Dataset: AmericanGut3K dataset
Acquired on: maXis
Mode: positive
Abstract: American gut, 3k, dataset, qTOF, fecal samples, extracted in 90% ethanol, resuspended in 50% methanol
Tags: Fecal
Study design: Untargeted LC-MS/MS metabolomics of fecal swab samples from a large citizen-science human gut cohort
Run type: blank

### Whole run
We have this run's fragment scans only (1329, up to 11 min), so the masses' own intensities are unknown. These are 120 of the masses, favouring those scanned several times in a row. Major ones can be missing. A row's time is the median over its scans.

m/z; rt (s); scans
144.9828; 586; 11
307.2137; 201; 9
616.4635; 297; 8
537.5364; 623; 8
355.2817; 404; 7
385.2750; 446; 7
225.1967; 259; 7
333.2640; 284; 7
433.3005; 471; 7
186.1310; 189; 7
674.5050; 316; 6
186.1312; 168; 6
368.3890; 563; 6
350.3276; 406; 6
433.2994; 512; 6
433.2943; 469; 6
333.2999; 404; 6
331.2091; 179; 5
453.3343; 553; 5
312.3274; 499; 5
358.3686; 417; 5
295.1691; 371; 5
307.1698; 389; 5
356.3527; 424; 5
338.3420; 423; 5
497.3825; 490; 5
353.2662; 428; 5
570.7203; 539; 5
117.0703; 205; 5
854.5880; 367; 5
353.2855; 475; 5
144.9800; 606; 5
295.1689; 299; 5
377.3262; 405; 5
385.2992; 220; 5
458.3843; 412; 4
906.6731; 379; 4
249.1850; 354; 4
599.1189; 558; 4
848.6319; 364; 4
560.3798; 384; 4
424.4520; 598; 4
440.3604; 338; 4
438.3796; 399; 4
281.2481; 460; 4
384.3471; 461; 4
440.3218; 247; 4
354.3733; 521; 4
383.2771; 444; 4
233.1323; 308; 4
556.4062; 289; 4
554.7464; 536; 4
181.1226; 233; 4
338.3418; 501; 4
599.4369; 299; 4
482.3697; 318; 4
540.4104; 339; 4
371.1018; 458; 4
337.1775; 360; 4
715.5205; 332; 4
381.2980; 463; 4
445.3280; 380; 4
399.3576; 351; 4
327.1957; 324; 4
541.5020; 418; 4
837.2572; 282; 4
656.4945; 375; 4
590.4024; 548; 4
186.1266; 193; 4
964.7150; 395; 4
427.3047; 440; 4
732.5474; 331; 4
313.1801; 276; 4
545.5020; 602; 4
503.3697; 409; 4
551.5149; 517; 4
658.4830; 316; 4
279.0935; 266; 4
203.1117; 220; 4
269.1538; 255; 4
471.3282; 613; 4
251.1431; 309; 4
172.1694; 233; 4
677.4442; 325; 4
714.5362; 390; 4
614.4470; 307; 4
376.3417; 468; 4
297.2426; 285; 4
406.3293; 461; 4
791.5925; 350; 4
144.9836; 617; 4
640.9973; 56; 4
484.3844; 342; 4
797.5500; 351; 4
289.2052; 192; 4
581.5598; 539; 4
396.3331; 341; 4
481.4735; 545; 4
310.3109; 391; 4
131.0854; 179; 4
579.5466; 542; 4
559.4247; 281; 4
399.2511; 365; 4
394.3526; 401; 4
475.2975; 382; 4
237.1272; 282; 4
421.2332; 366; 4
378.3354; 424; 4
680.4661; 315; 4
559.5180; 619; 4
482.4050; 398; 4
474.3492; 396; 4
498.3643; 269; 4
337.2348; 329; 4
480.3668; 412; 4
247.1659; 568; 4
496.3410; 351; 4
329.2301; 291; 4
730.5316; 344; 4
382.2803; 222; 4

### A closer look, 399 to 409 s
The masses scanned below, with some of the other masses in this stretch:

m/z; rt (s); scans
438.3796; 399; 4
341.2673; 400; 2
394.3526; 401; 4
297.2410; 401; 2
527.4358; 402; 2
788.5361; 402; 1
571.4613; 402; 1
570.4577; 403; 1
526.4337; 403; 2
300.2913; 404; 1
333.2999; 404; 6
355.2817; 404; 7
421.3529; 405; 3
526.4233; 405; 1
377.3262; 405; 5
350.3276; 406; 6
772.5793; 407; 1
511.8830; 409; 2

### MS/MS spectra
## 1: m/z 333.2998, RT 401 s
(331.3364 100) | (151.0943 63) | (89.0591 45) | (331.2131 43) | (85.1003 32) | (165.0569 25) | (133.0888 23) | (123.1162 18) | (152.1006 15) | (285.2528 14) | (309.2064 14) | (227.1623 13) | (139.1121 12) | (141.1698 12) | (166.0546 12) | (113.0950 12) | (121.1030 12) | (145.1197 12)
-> Ion formula probably C19H41O4+.

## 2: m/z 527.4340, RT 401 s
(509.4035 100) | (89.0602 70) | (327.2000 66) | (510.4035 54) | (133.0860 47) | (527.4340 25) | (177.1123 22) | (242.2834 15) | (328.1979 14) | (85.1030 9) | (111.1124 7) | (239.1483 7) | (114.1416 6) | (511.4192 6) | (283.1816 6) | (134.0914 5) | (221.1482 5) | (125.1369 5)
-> Likely formula C27H56O8 ([M+NH4]+, ion C27H60NO8+). The selected precursor is its M+1 isotope peak.

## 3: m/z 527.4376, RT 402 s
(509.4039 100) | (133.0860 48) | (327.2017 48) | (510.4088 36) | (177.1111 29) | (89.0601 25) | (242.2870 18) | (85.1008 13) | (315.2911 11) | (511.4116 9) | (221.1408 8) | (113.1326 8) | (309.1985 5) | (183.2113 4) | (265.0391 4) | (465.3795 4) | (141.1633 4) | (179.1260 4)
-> Ion formula probably C27H60NO8+. The selected precursor is its M+1 isotope peak.

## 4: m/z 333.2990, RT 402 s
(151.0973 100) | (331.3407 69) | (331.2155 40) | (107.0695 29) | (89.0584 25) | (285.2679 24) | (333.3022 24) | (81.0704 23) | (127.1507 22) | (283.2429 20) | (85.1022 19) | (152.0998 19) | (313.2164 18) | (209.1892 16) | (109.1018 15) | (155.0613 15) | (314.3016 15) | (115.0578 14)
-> The ion is C19H41O4+. This scan alone may not settle the call.

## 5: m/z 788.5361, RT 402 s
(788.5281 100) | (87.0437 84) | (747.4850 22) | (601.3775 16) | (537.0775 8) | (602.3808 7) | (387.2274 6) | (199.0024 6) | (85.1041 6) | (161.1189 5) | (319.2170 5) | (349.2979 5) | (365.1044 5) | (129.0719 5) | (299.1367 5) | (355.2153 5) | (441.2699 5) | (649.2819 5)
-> Fragments with one fitting formula: 87.0437 C4H7O2+. No formula scored well. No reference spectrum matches.

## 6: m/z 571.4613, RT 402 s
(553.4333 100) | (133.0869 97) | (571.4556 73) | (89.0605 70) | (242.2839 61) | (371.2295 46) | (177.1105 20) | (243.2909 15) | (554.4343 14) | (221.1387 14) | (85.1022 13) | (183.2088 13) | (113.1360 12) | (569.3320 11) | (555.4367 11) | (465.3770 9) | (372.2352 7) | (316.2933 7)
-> Fragments with one fitting formula: 89.0605 C4H9O2+. Often a marker: 89.0605 (polyethylene glycol unit); isomers are possible. No formula scored well. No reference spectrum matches.

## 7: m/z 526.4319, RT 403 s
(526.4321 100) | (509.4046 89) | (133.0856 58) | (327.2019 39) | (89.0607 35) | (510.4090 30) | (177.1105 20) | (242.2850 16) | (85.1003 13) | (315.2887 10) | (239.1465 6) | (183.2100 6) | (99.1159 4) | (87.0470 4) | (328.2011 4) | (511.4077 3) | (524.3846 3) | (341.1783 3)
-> Ion formula probably C27H60NO8+. Another ion of the same compound would help confirm this.
Assigned peaks:
85.1003: C6H13+
99.1159: C7H15+
183.2100: C13H27+
242.2850: C16H36N+
327.2019: C14H31O8+
509.4046: C27H57O8+ (loss of NH3)
526.4321: C27H60NO8+ (precursor)

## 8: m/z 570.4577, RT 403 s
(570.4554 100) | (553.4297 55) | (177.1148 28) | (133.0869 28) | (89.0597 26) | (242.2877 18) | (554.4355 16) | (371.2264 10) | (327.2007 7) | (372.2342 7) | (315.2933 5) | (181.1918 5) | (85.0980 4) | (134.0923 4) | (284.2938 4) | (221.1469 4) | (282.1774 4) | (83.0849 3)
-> Ion formula probably C29H64NO9+. This scan alone may not settle the call.
Assigned peaks:
83.0849: C6H11+
89.0597: C4H9O2+
177.1148: C11H15NO+•
284.2938: C18H38NO+
327.2007: C14H31O8+
371.2264: C16H35O9+
553.4297: C29H61O9+ (loss of NH3)
570.4554: C29H64NO9+ (precursor)

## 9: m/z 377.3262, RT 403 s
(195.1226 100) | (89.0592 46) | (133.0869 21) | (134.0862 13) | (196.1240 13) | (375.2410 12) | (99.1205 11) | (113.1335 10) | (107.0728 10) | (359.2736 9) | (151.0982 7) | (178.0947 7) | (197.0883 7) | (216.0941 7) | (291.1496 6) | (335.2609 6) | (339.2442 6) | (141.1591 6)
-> Likely formula C21H44O5 ([M+H]+, ion C21H45O5+). Class: Organooxygen compounds.
Candidates for C21H44O5 [M+H]+, with the chance of each:
2-[2-[2-(2-tridecoxyethoxy)ethoxy]ethoxy]ethanol, CCCCCCCCCCCCCOCCOCCOCCOCCO: 0.38
2-[2-[2-(2-tridecan-7-yloxyethoxy)ethoxy]ethoxy]ethanol, CCCCCCC(CCCCCC)OCCOCCOCCOCCO: 0.04
2-[2-[2-[2-(11-methyldodecoxy)ethoxy]ethoxy]ethoxy]ethanol, CC(C)CCCCCCCCCCOCCOCCOCCOCCO: 0.04
2-[2-[2-(2-tridecan-6-yloxyethoxy)ethoxy]ethoxy]ethanol, CCCCCCCC(CCCCC)OCCOCCOCCOCCO: 0.04
2-[2-[2-(2-tridecan-5-yloxyethoxy)ethoxy]ethoxy]ethanol, CCCCCCCCC(CCCC)OCCOCCOCCOCCO: 0.03
not listed: 0.47
Assigned peaks:
195.1226: C8H19O5+

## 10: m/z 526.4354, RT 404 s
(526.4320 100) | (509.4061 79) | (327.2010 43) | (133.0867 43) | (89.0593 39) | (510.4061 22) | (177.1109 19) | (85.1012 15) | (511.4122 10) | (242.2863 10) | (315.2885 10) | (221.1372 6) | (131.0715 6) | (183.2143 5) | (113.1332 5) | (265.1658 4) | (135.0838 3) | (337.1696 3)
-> Likely formula C27H56O8 ([M+NH4]+, ion C27H60NO8+). Class: Organooxygen compounds.
Candidates for C27H56O8 [M+NH4]+, with the chance of each:
CCCCCCCCCCCCCOCCOCCOCCOCCOCCOCCOCCO: 0.23
CC(C)CCCCCCCCCCOCCOCCOCCOCCOCCOCCOCCO: 0.16
not listed: 0.61
Assigned peaks:
85.1012: C6H13+
113.1332: C8H17+
327.2010: C14H31O8+
509.4061: C27H57O8+ (loss of NH3)
526.4320: C27H60NO8+ (precursor)

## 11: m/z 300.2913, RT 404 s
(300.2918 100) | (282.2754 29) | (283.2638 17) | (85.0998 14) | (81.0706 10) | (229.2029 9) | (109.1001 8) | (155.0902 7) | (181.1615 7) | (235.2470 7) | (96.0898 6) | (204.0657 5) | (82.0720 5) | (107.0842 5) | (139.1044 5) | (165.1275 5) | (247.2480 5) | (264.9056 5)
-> Mass differences fit NH3 to 283.2638. Fragments with one fitting formula: 81.0706 C6H9+. No formula scored well. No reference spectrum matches.

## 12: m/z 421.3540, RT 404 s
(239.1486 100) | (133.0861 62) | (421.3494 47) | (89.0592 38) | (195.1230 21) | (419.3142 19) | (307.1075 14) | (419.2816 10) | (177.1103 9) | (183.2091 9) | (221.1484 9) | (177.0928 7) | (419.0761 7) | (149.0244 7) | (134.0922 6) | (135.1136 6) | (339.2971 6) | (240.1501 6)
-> Likely formula C23H48O6 ([M+H]+, ion C23H49O6+). This scan alone may not settle the call.
Assigned peaks:
195.1230: C8H19O5+
239.1486: C10H23O6+
421.3494: C23H49O6+ (precursor)

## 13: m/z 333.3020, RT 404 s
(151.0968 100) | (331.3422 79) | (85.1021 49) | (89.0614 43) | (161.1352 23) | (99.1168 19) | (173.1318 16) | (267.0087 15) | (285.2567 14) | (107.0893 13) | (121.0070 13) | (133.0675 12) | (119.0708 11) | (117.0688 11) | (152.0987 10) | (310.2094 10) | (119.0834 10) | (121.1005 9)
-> The ion is C19H41O4+. This scan alone may not settle the call.

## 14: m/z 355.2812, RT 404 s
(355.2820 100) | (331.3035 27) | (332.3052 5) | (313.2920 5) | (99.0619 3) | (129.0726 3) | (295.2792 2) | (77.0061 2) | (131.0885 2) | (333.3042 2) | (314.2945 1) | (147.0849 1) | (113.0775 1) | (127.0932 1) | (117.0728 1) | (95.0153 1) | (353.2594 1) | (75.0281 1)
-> The ion is C19H40NaO4+. Another ion of the same compound would help confirm this.

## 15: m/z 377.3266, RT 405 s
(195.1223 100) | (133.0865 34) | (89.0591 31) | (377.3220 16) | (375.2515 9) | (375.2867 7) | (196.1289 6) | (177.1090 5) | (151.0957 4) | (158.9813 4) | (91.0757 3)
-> Tentatively 2-[2-[2-(2-tridecoxyethoxy)ethoxy]ethoxy]ethanol, CCCCCCCCCCCCCOCCOCCOCCOCCO or a related isomer (C21H44O5, [M+H]+). Class: Organooxygen compounds.
Assigned peaks:
195.1223: C8H19O5+
377.3220: C21H45O5+ (precursor)

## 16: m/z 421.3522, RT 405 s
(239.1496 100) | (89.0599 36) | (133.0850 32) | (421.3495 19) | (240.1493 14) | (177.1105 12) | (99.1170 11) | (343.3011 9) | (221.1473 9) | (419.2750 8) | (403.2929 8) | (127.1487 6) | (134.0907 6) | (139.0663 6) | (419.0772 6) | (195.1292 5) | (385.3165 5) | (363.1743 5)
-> Likely formula C23H48O6 ([M+H]+, ion C23H49O6+). Class: Organooxygen compounds.
Candidates for C23H48O6 [M+H]+, with the chance of each:
2-[2-[2-[2-(2-tridecoxyethoxy)ethoxy]ethoxy]ethoxy]ethanol, CCCCCCCCCCCCCOCCOCCOCCOCCOCCO: 0.11
CC(C)CCCCCCCCCCOCCOCCOCCOCCOCCO: 0.03
not listed: 0.86
Assigned peaks:
99.1170: C7H15+
127.1487: C9H19+
239.1496: C10H23O6+
421.3495: C23H49O6+ (precursor)

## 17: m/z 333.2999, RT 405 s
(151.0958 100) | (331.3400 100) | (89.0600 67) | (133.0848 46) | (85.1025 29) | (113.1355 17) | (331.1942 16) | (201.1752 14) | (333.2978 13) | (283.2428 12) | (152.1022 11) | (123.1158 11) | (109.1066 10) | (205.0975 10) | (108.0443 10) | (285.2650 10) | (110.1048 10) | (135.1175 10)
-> Likely formula C19H40O4 ([M+H]+, ion C19H41O4+). Class: Organooxygen compounds.
Candidates for C19H40O4 [M+H]+, with the chance of each:
2-[2-(2-tridecoxyethoxy)ethoxy]ethanol, CCCCCCCCCCCCCOCCOCCOCCO: 0.38
2-[2-(2-tridecan-5-yloxyethoxy)ethoxy]ethanol, CCCCCCCCC(CCCC)OCCOCCOCCO: 0.04
2-[2-[2-(2-pentyloctoxy)ethoxy]ethoxy]ethanol, CCCCCCC(CCCCC)COCCOCCOCCO: 0.03
2-[2-[2-(11-methyldodecoxy)ethoxy]ethoxy]ethanol, CC(C)CCCCCCCCCCOCCOCCOCCO: 0.03
not listed: 0.52
Assigned peaks:
123.1158: C9H15+
135.1175: C10H15+
151.0958: C6H15O4+
333.2978: C19H41O4+ (precursor)

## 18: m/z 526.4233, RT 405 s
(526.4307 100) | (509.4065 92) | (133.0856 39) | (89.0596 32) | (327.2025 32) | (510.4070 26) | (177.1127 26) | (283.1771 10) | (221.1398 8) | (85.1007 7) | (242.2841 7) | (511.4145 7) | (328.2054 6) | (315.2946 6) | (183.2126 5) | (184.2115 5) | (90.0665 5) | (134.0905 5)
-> Fragments with one fitting formula: 89.0596 C4H9O2+, 85.1007 C6H13+. Often a marker: 89.0596 (polyethylene glycol unit); isomers are possible. No formula scored well. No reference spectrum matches.

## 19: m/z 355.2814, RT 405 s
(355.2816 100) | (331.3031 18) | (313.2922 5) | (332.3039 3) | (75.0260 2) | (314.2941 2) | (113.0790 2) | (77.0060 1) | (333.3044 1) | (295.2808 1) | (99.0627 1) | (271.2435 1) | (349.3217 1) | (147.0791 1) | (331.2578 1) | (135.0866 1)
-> Appears at about the same time as scan 17, and the two masses fit one molecule, C19H40O4, as [M+H]+ there and [M+Na]+ here. The ion is then C19H40NaO4+.

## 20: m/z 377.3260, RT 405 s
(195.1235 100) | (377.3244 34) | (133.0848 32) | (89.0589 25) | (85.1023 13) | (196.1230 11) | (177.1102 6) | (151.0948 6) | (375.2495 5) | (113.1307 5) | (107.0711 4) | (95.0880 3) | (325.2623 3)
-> Ion formula probably C21H45O5+. This scan alone may not settle the call.
Candidates for C21H44O5 [M+H]+, with the chance of each:
2-[2-[2-(2-tridecoxyethoxy)ethoxy]ethoxy]ethanol, CCCCCCCCCCCCCOCCOCCOCCOCCO: 0.24
2-[2-[2-(2-tridecan-7-yloxyethoxy)ethoxy]ethoxy]ethanol, CCCCCCC(CCCCCC)OCCOCCOCCOCCO: 0.03
2-[2-[2-[2-(11-methyldodecoxy)ethoxy]ethoxy]ethoxy]ethanol, CC(C)CCCCCCCCCCOCCOCCOCCOCCO: 0.03
not listed: 0.70
Assigned peaks:
195.1235: C8H19O5+
377.3244: C21H45O5+ (precursor)

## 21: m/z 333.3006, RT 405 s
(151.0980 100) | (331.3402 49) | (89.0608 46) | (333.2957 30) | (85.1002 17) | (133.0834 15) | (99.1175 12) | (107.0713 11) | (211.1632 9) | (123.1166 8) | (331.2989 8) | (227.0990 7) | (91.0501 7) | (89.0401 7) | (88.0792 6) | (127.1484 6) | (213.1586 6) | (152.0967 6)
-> Likely formula C19H40O4 ([M+H]+, ion C19H41O4+). Some main peaks are unassigned, so the spectrum may be mixed.

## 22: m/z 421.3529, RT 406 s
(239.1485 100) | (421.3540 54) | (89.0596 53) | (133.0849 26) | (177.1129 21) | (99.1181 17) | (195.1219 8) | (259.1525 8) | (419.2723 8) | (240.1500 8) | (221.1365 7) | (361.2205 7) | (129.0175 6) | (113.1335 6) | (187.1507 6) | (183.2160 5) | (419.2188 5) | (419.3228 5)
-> Likely formula C23H48O6 ([M+H]+, ion C23H49O6+). This scan alone may not settle the call.
Assigned peaks:
195.1219: C8H19O5+
239.1485: C10H23O6+
421.3540: C23H49O6+ (precursor)

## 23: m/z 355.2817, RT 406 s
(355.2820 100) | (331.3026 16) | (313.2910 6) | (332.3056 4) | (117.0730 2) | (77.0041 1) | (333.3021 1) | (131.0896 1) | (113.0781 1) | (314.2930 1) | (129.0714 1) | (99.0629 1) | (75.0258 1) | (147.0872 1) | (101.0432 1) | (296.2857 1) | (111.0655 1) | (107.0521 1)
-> Comes out with scan 17, and together they fit one molecule, C19H40O4, as [M+H]+ there and [M+Na]+ here. From this scan alone: The ion is C21H39O4+. This scan alone may not settle the call.

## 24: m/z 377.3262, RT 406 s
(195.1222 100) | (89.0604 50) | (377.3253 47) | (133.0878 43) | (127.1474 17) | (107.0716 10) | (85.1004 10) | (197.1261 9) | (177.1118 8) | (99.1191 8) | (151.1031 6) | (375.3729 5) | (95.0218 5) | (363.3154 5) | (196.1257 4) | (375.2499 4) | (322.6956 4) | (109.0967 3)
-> Ion formula probably C21H45O5+. This scan alone may not settle the call.
Candidates for C21H44O5 [M+H]+, with the chance of each:
2-[2-[2-(2-tridecoxyethoxy)ethoxy]ethoxy]ethanol, CCCCCCCCCCCCCOCCOCCOCCOCCO: 0.24
2-[2-[2-(2-tridecan-7-yloxyethoxy)ethoxy]ethoxy]ethanol, CCCCCCC(CCCCCC)OCCOCCOCCOCCO: 0.03
2-[2-[2-[2-(11-methyldodecoxy)ethoxy]ethoxy]ethoxy]ethanol, CC(C)CCCCCCCCCCOCCOCCOCCOCCO: 0.03
not listed: 0.70
Assigned peaks:
85.1004: C6H13+
127.1474: C9H19+
195.1222: C8H19O5+
377.3253: C21H45O5+ (precursor)

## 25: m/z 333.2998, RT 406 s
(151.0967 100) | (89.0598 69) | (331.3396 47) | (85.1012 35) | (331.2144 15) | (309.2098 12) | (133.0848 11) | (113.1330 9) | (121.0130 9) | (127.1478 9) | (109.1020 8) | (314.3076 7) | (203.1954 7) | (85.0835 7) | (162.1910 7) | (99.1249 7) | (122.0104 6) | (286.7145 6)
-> Likely formula C19H40O4 ([M+H]+, ion C19H41O4+). Class: Organooxygen compounds.
Candidates for C19H40O4 [M+H]+, with the chance of each:
2-[2-(2-tridecoxyethoxy)ethoxy]ethanol, CCCCCCCCCCCCCOCCOCCOCCO: 0.38
2-[2-[2-(2-pentyloctoxy)ethoxy]ethoxy]ethanol, CCCCCCC(CCCCC)COCCOCCOCCO: 0.03
2-[2-(2-tridecan-5-yloxyethoxy)ethoxy]ethanol, CCCCCCCCC(CCCC)OCCOCCOCCO: 0.03
not listed: 0.56
Assigned peaks:
85.1012: C6H13+
109.1020: C8H13+
113.1330: C8H17+
127.1478: C9H19+
151.0967: C6H15O4+

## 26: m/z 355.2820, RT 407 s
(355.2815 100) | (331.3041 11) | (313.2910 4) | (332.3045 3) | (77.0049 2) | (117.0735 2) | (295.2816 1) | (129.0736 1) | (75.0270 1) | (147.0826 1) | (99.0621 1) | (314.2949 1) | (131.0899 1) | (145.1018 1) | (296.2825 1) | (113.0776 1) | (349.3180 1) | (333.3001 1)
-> Comes out with scan 17, and the two masses fit one molecule, C19H40O4, as [M+H]+ there and [M+Na]+ here. Without that clue: Ion formula probably C21H39O4+. This scan alone may not settle the call.

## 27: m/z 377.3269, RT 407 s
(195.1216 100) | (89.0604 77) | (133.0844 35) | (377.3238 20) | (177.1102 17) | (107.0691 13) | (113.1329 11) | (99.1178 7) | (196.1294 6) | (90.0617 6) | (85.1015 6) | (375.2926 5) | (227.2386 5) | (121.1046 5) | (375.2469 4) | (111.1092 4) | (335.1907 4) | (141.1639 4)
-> Ion formula probably C21H45O5+. This scan alone may not settle the call.
Candidates for C21H44O5 [M+H]+, with the chance of each:
2-[2-[2-(2-tridecoxyethoxy)ethoxy]ethoxy]ethanol, CCCCCCCCCCCCCOCCOCCOCCOCCO: 0.24
2-[2-[2-(2-tridecan-7-yloxyethoxy)ethoxy]ethoxy]ethanol, CCCCCCC(CCCCCC)OCCOCCOCCOCCO: 0.03
2-[2-[2-[2-(11-methyldodecoxy)ethoxy]ethoxy]ethoxy]ethanol, CC(C)CCCCCCCCCCOCCOCCOCCOCCO: 0.03
not listed: 0.70
Assigned peaks:
85.1015: C6H13+
107.0691: C4H11O3+
113.1329: C8H17+
141.1639: C10H21+
195.1216: C8H19O5+
377.3238: C21H45O5+ (precursor)

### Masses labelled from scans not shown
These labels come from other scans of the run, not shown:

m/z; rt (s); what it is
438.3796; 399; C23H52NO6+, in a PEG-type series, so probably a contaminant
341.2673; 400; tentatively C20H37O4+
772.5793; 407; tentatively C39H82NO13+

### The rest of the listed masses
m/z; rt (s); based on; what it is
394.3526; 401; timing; probably [M+NH4]+ of the molecule that gives 377.3262 (C21H44O5), usually a lab contaminant
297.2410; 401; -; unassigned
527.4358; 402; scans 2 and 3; perhaps an isotope peak of C27H60NO8+
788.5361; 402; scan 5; unassigned
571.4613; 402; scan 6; unassigned
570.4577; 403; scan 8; tentatively C29H64NO9+, in a PEG-type series, so probably a contaminant
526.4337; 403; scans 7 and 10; probably C27H56O8 [M+NH4]+, in a PEG-type series, so probably a contaminant
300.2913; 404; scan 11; unassigned
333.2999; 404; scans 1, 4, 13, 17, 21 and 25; probably C19H40O4 [M+H]+
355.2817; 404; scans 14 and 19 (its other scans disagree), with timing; probably [M+Na]+ of the molecule that gives 333.2999 (C19H40O4)
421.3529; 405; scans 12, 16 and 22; probably C23H48O6 [M+H]+
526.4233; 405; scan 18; unassigned
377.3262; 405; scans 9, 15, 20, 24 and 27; tentatively 2-[2-[2-(2-tridecoxyethoxy)ethoxy]ethoxy]ethanol or an isomer, C21H44O5 [M+H]+, usually a lab contaminant
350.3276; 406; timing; probably [M+NH4]+ of the molecule that gives 333.2999 (C19H40O4)
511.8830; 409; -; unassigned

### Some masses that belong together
- At 404 s, 3 masses probably come from one molecule, C19H40O4: 333.2999 [M+H]+, 355.2817 [M+Na]+ and 350.3276 [M+NH4]+.
- At 405 s, 2 masses probably come from one molecule, tentatively 2-[2-[2-(2-tridecoxyethoxy)ethoxy]ethoxy]ethanol or an isomer (C21H44O5), usually a lab contaminant: 377.3262 [M+H]+ and 394.3526 [M+NH4]+.